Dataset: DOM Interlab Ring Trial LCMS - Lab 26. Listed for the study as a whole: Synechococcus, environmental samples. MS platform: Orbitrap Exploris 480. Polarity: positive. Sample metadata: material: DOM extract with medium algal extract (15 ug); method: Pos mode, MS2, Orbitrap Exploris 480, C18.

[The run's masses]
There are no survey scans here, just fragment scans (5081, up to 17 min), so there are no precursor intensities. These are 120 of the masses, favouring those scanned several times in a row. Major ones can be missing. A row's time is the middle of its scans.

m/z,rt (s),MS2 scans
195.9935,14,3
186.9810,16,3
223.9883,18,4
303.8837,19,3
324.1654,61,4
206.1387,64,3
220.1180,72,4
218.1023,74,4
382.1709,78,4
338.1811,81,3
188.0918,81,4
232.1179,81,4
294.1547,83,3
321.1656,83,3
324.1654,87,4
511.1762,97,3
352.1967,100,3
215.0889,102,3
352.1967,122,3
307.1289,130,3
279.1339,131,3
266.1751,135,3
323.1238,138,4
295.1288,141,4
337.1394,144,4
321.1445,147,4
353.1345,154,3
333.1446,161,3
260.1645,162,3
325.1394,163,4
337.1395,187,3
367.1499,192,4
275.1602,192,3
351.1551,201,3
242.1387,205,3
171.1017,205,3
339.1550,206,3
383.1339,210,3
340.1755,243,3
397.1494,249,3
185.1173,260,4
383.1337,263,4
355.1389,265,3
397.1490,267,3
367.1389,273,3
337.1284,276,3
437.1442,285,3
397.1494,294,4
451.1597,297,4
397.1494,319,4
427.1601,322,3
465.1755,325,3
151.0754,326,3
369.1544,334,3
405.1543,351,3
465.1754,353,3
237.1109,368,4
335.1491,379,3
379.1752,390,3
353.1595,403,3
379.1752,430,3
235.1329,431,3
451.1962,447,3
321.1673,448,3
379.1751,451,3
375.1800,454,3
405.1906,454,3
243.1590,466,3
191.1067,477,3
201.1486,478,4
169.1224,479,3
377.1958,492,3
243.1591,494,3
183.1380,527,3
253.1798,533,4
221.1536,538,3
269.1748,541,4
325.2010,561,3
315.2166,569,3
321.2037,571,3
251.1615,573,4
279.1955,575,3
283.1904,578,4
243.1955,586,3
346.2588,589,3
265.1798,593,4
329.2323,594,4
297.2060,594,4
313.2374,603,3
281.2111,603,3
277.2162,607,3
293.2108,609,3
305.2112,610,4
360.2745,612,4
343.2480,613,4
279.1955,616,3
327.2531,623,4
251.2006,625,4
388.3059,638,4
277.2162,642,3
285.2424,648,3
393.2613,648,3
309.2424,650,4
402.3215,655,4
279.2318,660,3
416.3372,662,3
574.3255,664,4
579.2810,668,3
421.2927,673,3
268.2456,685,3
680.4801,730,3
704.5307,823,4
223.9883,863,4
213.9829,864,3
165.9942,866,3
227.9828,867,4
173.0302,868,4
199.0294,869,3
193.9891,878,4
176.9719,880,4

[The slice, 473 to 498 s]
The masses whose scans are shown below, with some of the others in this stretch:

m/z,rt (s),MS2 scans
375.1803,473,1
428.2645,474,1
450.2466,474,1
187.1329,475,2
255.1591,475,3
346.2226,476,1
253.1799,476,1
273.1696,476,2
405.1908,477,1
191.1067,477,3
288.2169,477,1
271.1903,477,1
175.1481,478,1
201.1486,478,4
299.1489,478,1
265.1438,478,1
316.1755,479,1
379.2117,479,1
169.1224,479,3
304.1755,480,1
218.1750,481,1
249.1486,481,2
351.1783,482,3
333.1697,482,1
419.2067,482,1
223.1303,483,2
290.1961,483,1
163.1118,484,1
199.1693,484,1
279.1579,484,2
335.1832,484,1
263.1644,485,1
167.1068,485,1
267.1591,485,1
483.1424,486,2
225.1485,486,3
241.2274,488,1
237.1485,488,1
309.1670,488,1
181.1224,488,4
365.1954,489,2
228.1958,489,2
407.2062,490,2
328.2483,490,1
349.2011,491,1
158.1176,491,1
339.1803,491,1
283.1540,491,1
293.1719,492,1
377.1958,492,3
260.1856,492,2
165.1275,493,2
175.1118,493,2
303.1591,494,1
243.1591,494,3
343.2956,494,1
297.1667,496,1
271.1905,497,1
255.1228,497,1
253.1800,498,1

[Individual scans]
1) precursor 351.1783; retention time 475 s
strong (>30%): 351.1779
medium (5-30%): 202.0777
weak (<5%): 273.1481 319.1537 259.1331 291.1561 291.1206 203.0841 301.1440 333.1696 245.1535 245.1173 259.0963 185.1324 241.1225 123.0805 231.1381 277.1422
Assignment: Neutral losses: C2H4O2 to 291.1561. Small ions: 123.0805 C8H11O+. Formula: undetermined. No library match.

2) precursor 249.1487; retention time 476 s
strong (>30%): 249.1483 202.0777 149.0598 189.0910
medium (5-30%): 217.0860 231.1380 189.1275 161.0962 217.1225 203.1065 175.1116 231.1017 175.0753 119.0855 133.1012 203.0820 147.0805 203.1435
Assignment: Composition C15H21O3+; not identified further. Confidence 1.00.
Peak formulas, by exact mass:
- 249.1483: C15H21O3+ (precursor)
- 231.1380: C15H19O2+ (loss of H2O)
- 217.1225: C14H17O2+ (loss of CH4O)
- 203.1435: C14H19O+ (loss of CH2O2)
- 203.1065: C13H15O2+ (loss of C2H6O)
- 189.1275: C13H17O+ (loss of C2H4O2)
- 189.0910: C12H13O2+ (loss of C3H8O)
- 175.1116: C12H15O+ (loss of C3H6O2)
- 175.0753: C11H11O2+ (loss of C4H10O)
- 161.0962: C11H13O+ (loss of C4H8O2)
- 149.0598: C9H9O2+ (loss of C6H12O)
- 147.0805: C10H11O+ (loss of C5H10O2)
- 133.1012: C10H13+ (loss of C5H8O3)
- 119.0855: C9H11+ (loss of C6H10O3)

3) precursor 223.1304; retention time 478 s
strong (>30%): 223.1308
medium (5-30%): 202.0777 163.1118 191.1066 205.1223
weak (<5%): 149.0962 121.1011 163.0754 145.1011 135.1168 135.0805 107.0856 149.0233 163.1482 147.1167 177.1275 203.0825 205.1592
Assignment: Composition C11H20NaO3+; not identified further. Another ion of the same compound would help confirm this.

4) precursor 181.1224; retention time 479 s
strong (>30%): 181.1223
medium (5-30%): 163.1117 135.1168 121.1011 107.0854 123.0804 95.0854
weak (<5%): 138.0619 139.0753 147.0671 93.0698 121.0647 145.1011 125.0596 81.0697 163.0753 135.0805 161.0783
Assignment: Likely Dihydroactinidiolide, CC1(C)CCCC2(C)OC(=O)C=C12 or a close isomer (C11H16O2, [M+H]+). Confidence 0.75. Class: Benzofurans.
Structure candidates for C11H16O2 [M+H]+, most likely first:
- 0.40 Dihydroactinidiolide, CC1(C)CCCC2(C)OC(=O)C=C12
- 0.60 something else
Peak formulas, by exact mass:
- 181.1223: C11H17O2+ (precursor)
- 163.1117: C11H15O+ (loss of H2O)
- 145.1011: C11H13+ (loss of 2 H2O)
- 139.0753: C8H11O2+ (loss of C3H6)
- 135.1168: C10H15+ (loss of CH2O2)
- 135.0805: C9H11O+ (loss of C2H6O)
- 125.0596: C7H9O2+ (loss of C4H8)
- 123.0804: C8H11O+ (loss of C3H6O)
- 121.1011: C9H13+ (loss of C2H4O2)
- 121.0647: C8H9O+ (loss of C3H8O)
- 107.0854: C8H11+ (loss of C3H6O2)
- 95.0854: C7H11+ (loss of C4H6O2)
- 93.0698: C7H9+ (loss of C4H8O2)
- 81.0697: C6H9+ (loss of C5H8O2)

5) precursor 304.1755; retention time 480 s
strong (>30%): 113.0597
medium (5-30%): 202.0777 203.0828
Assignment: Tentative composition C14H26NO6+. The call may need more than this one scan. Confidence 0.68.
Structure candidates for C14H22O6 [M+NH4]+, most likely first:
- 0.34 C=C(C)C(=O)OCCOCCOCCOC(=O)C(=C)C
- 0.66 something else
Peak formulas, by exact mass:
- 113.0597: C6H9O2+ (loss of C8H17NO4)

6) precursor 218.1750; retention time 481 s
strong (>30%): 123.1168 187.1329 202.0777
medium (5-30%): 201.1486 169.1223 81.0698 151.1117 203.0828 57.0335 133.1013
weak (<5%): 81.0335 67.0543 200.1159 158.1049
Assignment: Likely formula C11H20O3 ([M+NH4]+, ion C11H24NO3+). Confidence 0.95.
Peak formulas, by exact mass:
- 201.1486: C11H21O3+ (loss of NH3)
- 187.1329: C10H19O3+ (loss of CH5N)
- 169.1223: C10H17O2+
- 151.1117: C10H15O+
- 133.1013: C10H13+
- 123.1168: C9H15+
- 81.0698: C6H9+
- 81.0335: C5H5O+
- 57.0335: C3H5O+ (loss of C8H19NO2)

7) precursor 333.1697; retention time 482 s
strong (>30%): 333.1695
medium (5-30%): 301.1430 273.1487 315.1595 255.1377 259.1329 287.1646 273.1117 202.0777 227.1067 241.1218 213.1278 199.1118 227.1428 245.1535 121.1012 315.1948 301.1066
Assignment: Composition C19H25O5+; not identified further. Confidence 1.00.
Peak formulas, by exact mass:
- 333.1695: C19H25O5+ (precursor)
- 315.1595: C19H23O4+ (loss of H2O)
- 301.1430: C18H21O4+ (loss of CH4O)
- 287.1646: C18H23O3+ (loss of CH2O2)
- 273.1487: C17H21O3+ (loss of C2H4O2)
- 273.1117: C16H17O4+ (loss of C3H8O)
- 259.1329: C16H19O3+ (loss of C3H6O2)
- 255.1377: C17H19O2+ (loss of C2H6O3)
- 245.1535: C16H21O2+ (loss of C3H4O3)
- 241.1218: C16H17O2+ (loss of C3H8O3)
- 227.1428: C16H19O+ (loss of C3H6O4)
- 227.1067: C15H15O2+ (loss of C4H10O3)
- 213.1278: C15H17O+ (loss of C4H8O4)
- 199.1118: C14H15O+ (loss of C5H10O4)
- 121.1012: C9H13+

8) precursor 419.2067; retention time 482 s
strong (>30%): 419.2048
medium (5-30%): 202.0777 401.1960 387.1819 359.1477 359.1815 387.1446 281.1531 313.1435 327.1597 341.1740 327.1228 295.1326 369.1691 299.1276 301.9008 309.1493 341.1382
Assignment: Composition C23H31O7+; not identified further. Confidence 0.95.
Peak formulas, by exact mass:
- 419.2048: C23H31O7+ (precursor)
- 401.1960: C23H29O6+ (loss of H2O)
- 369.1691: C22H25O5+
- 341.1740: C21H25O4+ (loss of C2H6O3)
- 341.1382: C20H21O5+
- 327.1597: C20H23O4+ (loss of C3H8O3)
- 313.1435: C19H21O4+ (loss of C4H10O3)
- 309.1493: C20H21O3+
- 299.1276: C18H19O4+ (loss of C5H12O3)
- 281.1531: C19H21O2+ (loss of C4H10O5)

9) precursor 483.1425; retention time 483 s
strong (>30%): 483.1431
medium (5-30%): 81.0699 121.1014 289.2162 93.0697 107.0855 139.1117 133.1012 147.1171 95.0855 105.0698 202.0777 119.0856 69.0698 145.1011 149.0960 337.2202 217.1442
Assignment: Small ions: 149.0960 C10H13O+, 147.1171 C11H15+, 145.1011 C11H13+, 139.1117 C9H15O+, 133.1012 C10H13+, 121.1014 C9H13+, 119.0856 C9H11+, 107.0855 C8H11+, 105.0698 C8H9+, 95.0855 C7H11+, 93.0697 C7H9+, 81.0699 C6H9+, 69.0698 C5H9+. Formula: undetermined. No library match.

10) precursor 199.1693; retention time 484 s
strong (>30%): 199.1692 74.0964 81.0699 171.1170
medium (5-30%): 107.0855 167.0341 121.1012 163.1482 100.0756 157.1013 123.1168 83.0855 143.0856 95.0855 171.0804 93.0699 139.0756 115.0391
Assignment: Composition C12H23O2+; not identified further.

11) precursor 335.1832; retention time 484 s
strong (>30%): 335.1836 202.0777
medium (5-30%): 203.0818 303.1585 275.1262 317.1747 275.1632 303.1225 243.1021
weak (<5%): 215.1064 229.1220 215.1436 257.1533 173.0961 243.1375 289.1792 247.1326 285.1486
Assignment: Neutral losses: C2H4O2 to 275.1632. Formula: undetermined. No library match.

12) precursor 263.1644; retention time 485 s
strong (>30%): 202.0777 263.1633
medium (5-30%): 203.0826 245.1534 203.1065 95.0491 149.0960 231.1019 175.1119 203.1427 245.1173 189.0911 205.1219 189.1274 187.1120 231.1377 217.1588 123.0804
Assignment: Likely formula C16H22O3 ([M+H]+, ion C16H23O3+).

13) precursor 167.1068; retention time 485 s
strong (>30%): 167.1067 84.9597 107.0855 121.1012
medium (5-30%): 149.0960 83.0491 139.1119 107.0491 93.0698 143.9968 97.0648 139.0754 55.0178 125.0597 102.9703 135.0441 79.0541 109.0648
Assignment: Composition C10H15O2+; not identified further. Confidence 1.00.
Peak formulas, by exact mass:
- 167.1067: C10H15O2+ (precursor)
- 149.0960: C10H13O+ (loss of H2O)
- 139.1119: C9H15O+ (loss of CO)
- 139.0754: C8H11O2+ (loss of C2H4)
- 125.0597: C7H9O2+ (loss of C3H6)
- 121.1012: C9H13+ (loss of CH2O2)
- 109.0648: C7H9O+ (loss of C3H6O)
- 107.0855: C8H11+ (loss of C2H4O2)
- 107.0491: C7H7O+ (loss of C3H8O)
- 97.0648: C6H9O+ (loss of C4H6O)
- 93.0698: C7H9+ (loss of C3H6O2)
- 83.0491: C5H7O+ (loss of C5H8O)
- 79.0541: C6H7+ (loss of C4H8O2)
- 55.0178: C3H3O+ (loss of C7H12O)

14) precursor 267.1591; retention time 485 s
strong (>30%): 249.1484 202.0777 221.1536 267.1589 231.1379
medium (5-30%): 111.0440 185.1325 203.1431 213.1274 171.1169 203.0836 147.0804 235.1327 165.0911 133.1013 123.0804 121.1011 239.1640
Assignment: Composition C15H23O4+; not identified further. Confidence 0.99.
Peak formulas, by exact mass:
- 267.1589: C15H23O4+ (precursor)
- 249.1484: C15H21O3+ (loss of H2O)
- 239.1640: C14H23O3+ (loss of CO)
- 235.1327: C14H19O3+ (loss of CH4O)
- 231.1379: C15H19O2+ (loss of 2 H2O)
- 221.1536: C14H21O2+ (loss of CH2O2)
- 213.1274: C15H17O+ (loss of 3 H2O)
- 203.1431: C14H19O+ (loss of CH2O2 + H2O)
- 185.1325: C14H17+
- 171.1169: C13H15+
- 165.0911: C10H13O2+ (loss of C5H10O2)
- 147.0804: C10H11O+ (loss of C5H12O3)
- 133.1013: C10H13+ (loss of C5H10O4)
- 123.0804: C8H11O+ (loss of C7H12O3)
- 121.1011: C9H13+ (loss of C6H10O4)
- 111.0440: C6H7O2+ (loss of C9H16O2)

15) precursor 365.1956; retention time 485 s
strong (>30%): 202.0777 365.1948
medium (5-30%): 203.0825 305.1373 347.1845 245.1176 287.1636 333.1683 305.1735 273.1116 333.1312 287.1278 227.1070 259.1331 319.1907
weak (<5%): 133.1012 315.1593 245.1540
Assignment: Reads as metal adduct ion. Confidence 0.52.

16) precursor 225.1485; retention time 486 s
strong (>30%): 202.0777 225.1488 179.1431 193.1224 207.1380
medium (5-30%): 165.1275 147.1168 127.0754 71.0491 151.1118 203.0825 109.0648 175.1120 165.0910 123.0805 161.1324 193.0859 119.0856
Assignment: Composition C13H21O3+; not identified further. Confidence 1.00.
Peak formulas, by exact mass:
- 225.1488: C13H21O3+ (precursor)
- 207.1380: C13H19O2+ (loss of H2O)
- 193.1224: C12H17O2+ (loss of CH4O)
- 179.1431: C12H19O+ (loss of CH2O2)
- 175.1120: C12H15O+
- 165.1275: C11H17O+ (loss of C2H4O2)
- 165.0910: C10H13O2+ (loss of C3H8O)
- 161.1324: C12H17+ (loss of CH2O2 + H2O)
- 151.1118: C10H15O+ (loss of C3H6O2)
- 147.1168: C11H15+ (loss of C2H6O3)
- 127.0754: C7H11O2+ (loss of C6H10O)
- 123.0805: C8H11O+ (loss of C5H10O2)
- 119.0856: C9H11+ (loss of C4H10O3)
- 109.0648: C7H9O+ (loss of C6H12O2)
- 71.0491: C4H7O+ (loss of C9H14O2)

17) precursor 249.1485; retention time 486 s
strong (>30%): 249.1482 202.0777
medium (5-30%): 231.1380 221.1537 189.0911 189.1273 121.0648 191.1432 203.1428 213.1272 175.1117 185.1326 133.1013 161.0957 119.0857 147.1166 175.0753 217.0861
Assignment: Likely formula C15H20O3 ([M+H]+, ion C15H21O3+). Confidence 0.83.
Peak formulas, by exact mass:
- 249.1482: C15H21O3+ (precursor)
- 231.1380: C15H19O2+ (loss of H2O)
- 221.1537: C14H21O2+ (loss of CO)
- 213.1272: C15H17O+ (loss of 2 H2O)
- 203.1428: C14H19O+ (loss of CH2O2)
- 191.1432: C13H19O+ (loss of C2H2O2)
- 189.1273: C13H17O+ (loss of C2H4O2)
- 189.0911: C12H13O2+ (loss of C3H8O)
- 185.1326: C14H17+ (loss of CH2O2 + H2O)
- 175.1117: C12H15O+ (loss of C3H6O2)
- 175.0753: C11H11O2+ (loss of C4H10O)
- 161.0957: C11H13O+ (loss of C4H8O2)
- 147.1166: C11H15+ (loss of C4H6O3)
- 133.1013: C10H13+ (loss of C5H8O3)
- 121.0648: C8H9O+ (loss of C7H12O2)
- 119.0857: C9H11+ (loss of C6H10O3)

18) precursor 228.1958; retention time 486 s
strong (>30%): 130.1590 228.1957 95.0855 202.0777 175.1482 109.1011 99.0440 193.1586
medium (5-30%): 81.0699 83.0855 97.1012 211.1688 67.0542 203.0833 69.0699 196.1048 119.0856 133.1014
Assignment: Likely formula C13H25NO2 ([M+H]+, ion C13H26NO2+). Confidence 0.85.
Peak formulas, by exact mass:
- 228.1957: C13H26NO2+ (precursor)
- 211.1688: C13H23O2+ (loss of NH3)
- 193.1586: C13H21O+ (loss of H2O + NH3)
- 175.1482: C13H19+ (loss of 2 H2O + NH3)
- 133.1014: C10H13+
- 130.1590: C8H20N+ (loss of C5H6O2)
- 119.0856: C9H11+
- 109.1011: C8H13+ (loss of C5H13NO2)
- 99.0440: C5H7O2+ (loss of C8H19N)
- 97.1012: C7H13+ (loss of C6H13NO2)
- 95.0855: C7H11+ (loss of C6H15NO2)
- 83.0855: C6H11+ (loss of C7H15NO2)
- 81.0699: C6H9+ (loss of C7H17NO2)
- 69.0699: C5H9+ (loss of C8H17NO2)
- 67.0542: C5H7+ (loss of C8H19NO2)

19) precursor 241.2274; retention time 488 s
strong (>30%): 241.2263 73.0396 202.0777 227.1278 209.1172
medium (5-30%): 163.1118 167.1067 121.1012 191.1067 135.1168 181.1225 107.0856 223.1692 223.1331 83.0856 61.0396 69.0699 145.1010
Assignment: Composition C14H29N2O+; not identified further. A better scan would help confirm this.

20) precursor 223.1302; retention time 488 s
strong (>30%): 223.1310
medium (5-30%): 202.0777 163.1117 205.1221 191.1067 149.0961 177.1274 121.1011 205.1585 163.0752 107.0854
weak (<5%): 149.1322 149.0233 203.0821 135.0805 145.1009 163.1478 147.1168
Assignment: Tentative composition C11H20NaO3+. The call may need more than this one scan. Confidence 0.79.
Peak formulas, by exact mass:
- 223.1310: C11H20NaO3+ (precursor)
- 163.1117: C11H15O+
- 149.1322: C11H17+
- 149.0961: C10H13O+
- 147.1168: C11H15+
- 145.1009: C11H13+
- 135.0805: C9H11O+
- 121.1011: C9H13+
- 107.0854: C8H11+

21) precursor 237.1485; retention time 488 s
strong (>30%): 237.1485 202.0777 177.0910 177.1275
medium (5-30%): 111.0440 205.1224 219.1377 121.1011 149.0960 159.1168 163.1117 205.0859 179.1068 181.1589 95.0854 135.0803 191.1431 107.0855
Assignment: Likely formula C14H20O3 ([M+H]+, ion C14H21O3+). Confidence 0.85.
Peak formulas, by exact mass:
- 237.1485: C14H21O3+ (precursor)
- 219.1377: C14H19O2+ (loss of H2O)
- 205.1224: C13H17O2+ (loss of CH4O)
- 191.1431: C13H19O+ (loss of CH2O2)
- 181.1589: C12H21O+ (loss of C2O2)
- 179.1068: C11H15O2+ (loss of C3H6O)
- 177.1275: C12H17O+ (loss of C2H4O2)
- 177.0910: C11H13O2+ (loss of C3H8O)
- 163.1117: C11H15O+ (loss of C3H6O2)
- 159.1168: C12H15+ (loss of C2H6O3)
- 149.0960: C10H13O+ (loss of C4H8O2)
- 135.0803: C9H11O+ (loss of C5H10O2)
- 121.1011: C9H13+ (loss of C5H8O3)
- 111.0440: C6H7O2+ (loss of C8H14O)
- 107.0855: C8H11+ (loss of C6H10O3)
- 95.0854: C7H11+ (loss of C7H10O3)

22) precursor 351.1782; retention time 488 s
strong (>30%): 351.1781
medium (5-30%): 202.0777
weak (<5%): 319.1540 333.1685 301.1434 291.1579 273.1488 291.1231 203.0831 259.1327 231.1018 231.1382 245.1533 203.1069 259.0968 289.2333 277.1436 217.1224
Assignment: Neutral losses: H2O to 333.1685, C2H4O2 to 291.1579. Formula: undetermined. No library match.

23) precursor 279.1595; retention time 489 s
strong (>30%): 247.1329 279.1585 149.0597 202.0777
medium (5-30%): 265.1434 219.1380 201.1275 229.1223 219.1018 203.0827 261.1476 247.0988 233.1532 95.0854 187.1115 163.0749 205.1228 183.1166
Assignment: Composition C16H23O4+; not identified further. Confidence 1.00.
Peak formulas, by exact mass:
- 279.1585: C16H23O4+ (precursor)
- 265.1434: C15H21O4+ (loss of CH2)
- 261.1476: C16H21O3+ (loss of H2O)
- 247.1329: C15H19O3+ (loss of CH4O)
- 233.1532: C15H21O2+ (loss of CH2O2)
- 229.1223: C15H17O2+
- 219.1380: C14H19O2+ (loss of C2H4O2)
- 219.1018: C13H15O3+ (loss of C3H8O)
- 205.1228: C13H17O2+ (loss of C3H6O2)
- 201.1275: C14H17O+ (loss of C2H6O3)
- 187.1115: C13H15O+ (loss of C3H8O3)
- 183.1166: C14H15+
- 163.0749: C10H11O2+ (loss of C6H12O2)
- 149.0597: C9H9O2+ (loss of C7H14O2)
- 95.0854: C7H11+ (loss of C9H12O4)

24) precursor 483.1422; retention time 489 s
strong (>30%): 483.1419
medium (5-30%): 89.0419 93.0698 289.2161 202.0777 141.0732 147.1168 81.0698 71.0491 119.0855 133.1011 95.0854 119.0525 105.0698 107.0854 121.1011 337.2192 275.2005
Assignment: Small ions: 147.1168 C11H15+, 133.1011 C10H13+, 121.1011 C9H13+, 119.0855 C9H11+, 107.0854 C8H11+, 105.0698 C8H9+, 95.0854 C7H11+, 93.0698 C7H9+, 81.0698 C6H9+, 71.0491 C4H7O+. Formula: undetermined. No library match.

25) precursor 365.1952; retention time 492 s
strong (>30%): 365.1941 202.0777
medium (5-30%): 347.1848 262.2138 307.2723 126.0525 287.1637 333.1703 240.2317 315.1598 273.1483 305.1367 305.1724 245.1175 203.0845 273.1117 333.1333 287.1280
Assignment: Neutral losses: H2O to 347.1848. Formula: undetermined. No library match.

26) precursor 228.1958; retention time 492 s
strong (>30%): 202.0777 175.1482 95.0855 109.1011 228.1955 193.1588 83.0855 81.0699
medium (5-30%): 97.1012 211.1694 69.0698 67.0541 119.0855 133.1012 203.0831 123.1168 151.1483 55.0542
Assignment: Composition C13H26NO2+; not identified further. Confidence 1.00.
Peak formulas, by exact mass:
- 228.1955: C13H26NO2+ (precursor)
- 211.1694: C13H23O2+ (loss of NH3)
- 193.1588: C13H21O+ (loss of H2O + NH3)
- 175.1482: C13H19+ (loss of 2 H2O + NH3)
- 151.1483: C11H19+ (loss of C2H7NO2)
- 133.1012: C10H13+
- 123.1168: C9H15+ (loss of C4H11NO2)
- 119.0855: C9H11+
- 109.1011: C8H13+ (loss of C5H13NO2)
- 97.1012: C7H13+ (loss of C6H13NO2)
- 95.0855: C7H11+ (loss of C6H15NO2)
- 83.0855: C6H11+ (loss of C7H15NO2)
- 81.0699: C6H9+ (loss of C7H17NO2)
- 69.0698: C5H9+ (loss of C8H17NO2)
- 67.0541: C5H7+ (loss of C8H19NO2)
- 55.0542: C4H7+ (loss of C9H19NO2)

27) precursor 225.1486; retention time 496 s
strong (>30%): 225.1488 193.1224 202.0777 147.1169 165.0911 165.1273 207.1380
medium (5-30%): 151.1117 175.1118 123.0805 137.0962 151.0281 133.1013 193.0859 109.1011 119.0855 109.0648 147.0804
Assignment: Likely formula C13H20O3 ([M+H]+, ion C13H21O3+). Confidence 0.72.
Peak formulas, by exact mass:
- 225.1488: C13H21O3+ (precursor)
- 207.1380: C13H19O2+ (loss of H2O)
- 193.1224: C12H17O2+ (loss of CH4O)
- 175.1118: C12H15O+
- 165.1273: C11H17O+ (loss of C2H4O2)
- 165.0911: C10H13O2+ (loss of C3H8O)
- 151.1117: C10H15O+ (loss of C3H6O2)
- 147.1169: C11H15+ (loss of C2H6O3)
- 147.0804: C10H11O+
- 137.0962: C9H13O+ (loss of C4H8O2)
- 133.1013: C10H13+ (loss of C3H8O3)
- 123.0805: C8H11O+ (loss of C5H10O2)
- 119.0855: C9H11+ (loss of C4H10O3)
- 109.1011: C8H13+ (loss of C5H8O3)
- 109.0648: C7H9O+ (loss of C6H12O2)

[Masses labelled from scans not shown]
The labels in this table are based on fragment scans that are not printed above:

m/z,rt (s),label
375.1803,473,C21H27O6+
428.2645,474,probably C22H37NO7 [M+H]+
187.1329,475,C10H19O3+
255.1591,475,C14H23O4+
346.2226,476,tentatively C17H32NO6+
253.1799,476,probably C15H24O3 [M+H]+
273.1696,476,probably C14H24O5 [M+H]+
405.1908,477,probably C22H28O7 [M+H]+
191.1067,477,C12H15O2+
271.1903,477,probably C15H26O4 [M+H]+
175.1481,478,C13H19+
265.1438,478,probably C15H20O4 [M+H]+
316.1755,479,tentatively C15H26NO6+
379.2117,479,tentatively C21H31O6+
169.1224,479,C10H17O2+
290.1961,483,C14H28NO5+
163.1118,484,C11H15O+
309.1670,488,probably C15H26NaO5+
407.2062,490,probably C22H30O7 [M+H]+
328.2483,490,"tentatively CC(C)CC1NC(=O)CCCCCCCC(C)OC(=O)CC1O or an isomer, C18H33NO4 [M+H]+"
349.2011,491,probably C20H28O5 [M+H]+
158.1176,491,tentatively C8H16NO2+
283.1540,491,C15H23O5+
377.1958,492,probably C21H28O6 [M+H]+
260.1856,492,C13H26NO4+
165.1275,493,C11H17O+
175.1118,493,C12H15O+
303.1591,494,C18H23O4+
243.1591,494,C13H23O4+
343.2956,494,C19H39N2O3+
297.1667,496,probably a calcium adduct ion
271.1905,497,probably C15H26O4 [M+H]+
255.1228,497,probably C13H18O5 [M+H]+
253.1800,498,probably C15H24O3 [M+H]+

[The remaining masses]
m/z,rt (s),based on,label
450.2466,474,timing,probably [M+Na]+ of the molecule that gives 428.2645 (C22H37NO7)
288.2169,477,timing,probably [M+NH4]+ of the molecule that gives 271.1903 (C15H26O4)
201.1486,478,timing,probably [M+H]+ of the molecule that gives 218.1750 (C11H20O3)
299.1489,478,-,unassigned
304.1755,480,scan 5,tentatively C14H26NO6+
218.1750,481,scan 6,probably C11H20O3 [M+NH4]+
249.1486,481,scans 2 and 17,probably C15H20O3 [M+H]+
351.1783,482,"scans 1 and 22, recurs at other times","unassigned (perhaps background, or a peak's tail)"
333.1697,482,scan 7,C19H25O5+
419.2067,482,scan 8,C23H31O7+
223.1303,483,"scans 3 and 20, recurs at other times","probably C11H20NaO3+ (perhaps background, or a peak's tail)"
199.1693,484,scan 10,probably C12H23O2+
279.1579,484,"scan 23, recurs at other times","C16H23O4+ (perhaps background, or a peak's tail)"
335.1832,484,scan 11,unassigned
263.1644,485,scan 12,probably C16H22O3 [M+H]+
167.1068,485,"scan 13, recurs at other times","C10H15O2+ (perhaps background, or a peak's tail)"
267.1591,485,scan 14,C15H23O4+
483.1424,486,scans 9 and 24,unassigned
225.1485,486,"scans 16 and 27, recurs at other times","probably C13H20O3 [M+H]+ (perhaps background, or a peak's tail)"
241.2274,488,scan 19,probably C14H29N2O+
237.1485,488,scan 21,probably C14H20O3 [M+H]+
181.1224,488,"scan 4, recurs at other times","likely Dihydroactinidiolide or an isomer, C11H16O2 [M+H]+ (perhaps background, or a peak's tail)"
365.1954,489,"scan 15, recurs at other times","probably a metal adduct ion (perhaps background, or a peak's tail)"
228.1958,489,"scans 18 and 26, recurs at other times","probably C13H25NO2 [M+H]+ (perhaps background, or a peak's tail)"
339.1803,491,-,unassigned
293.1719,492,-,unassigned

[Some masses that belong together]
- At 474 s, 2 masses probably come from one molecule, C22H37NO7: 428.2645 [M+H]+ and 450.2466 [M+Na]+.
- At 477 s, 2 masses probably come from one molecule, C15H26O4: 271.1903 [M+H]+ and 288.2169 [M+NH4]+.
- At 481 s, 2 masses probably come from one molecule, C11H20O3: 218.1750 [M+NH4]+ and 201.1486 [M+H]+.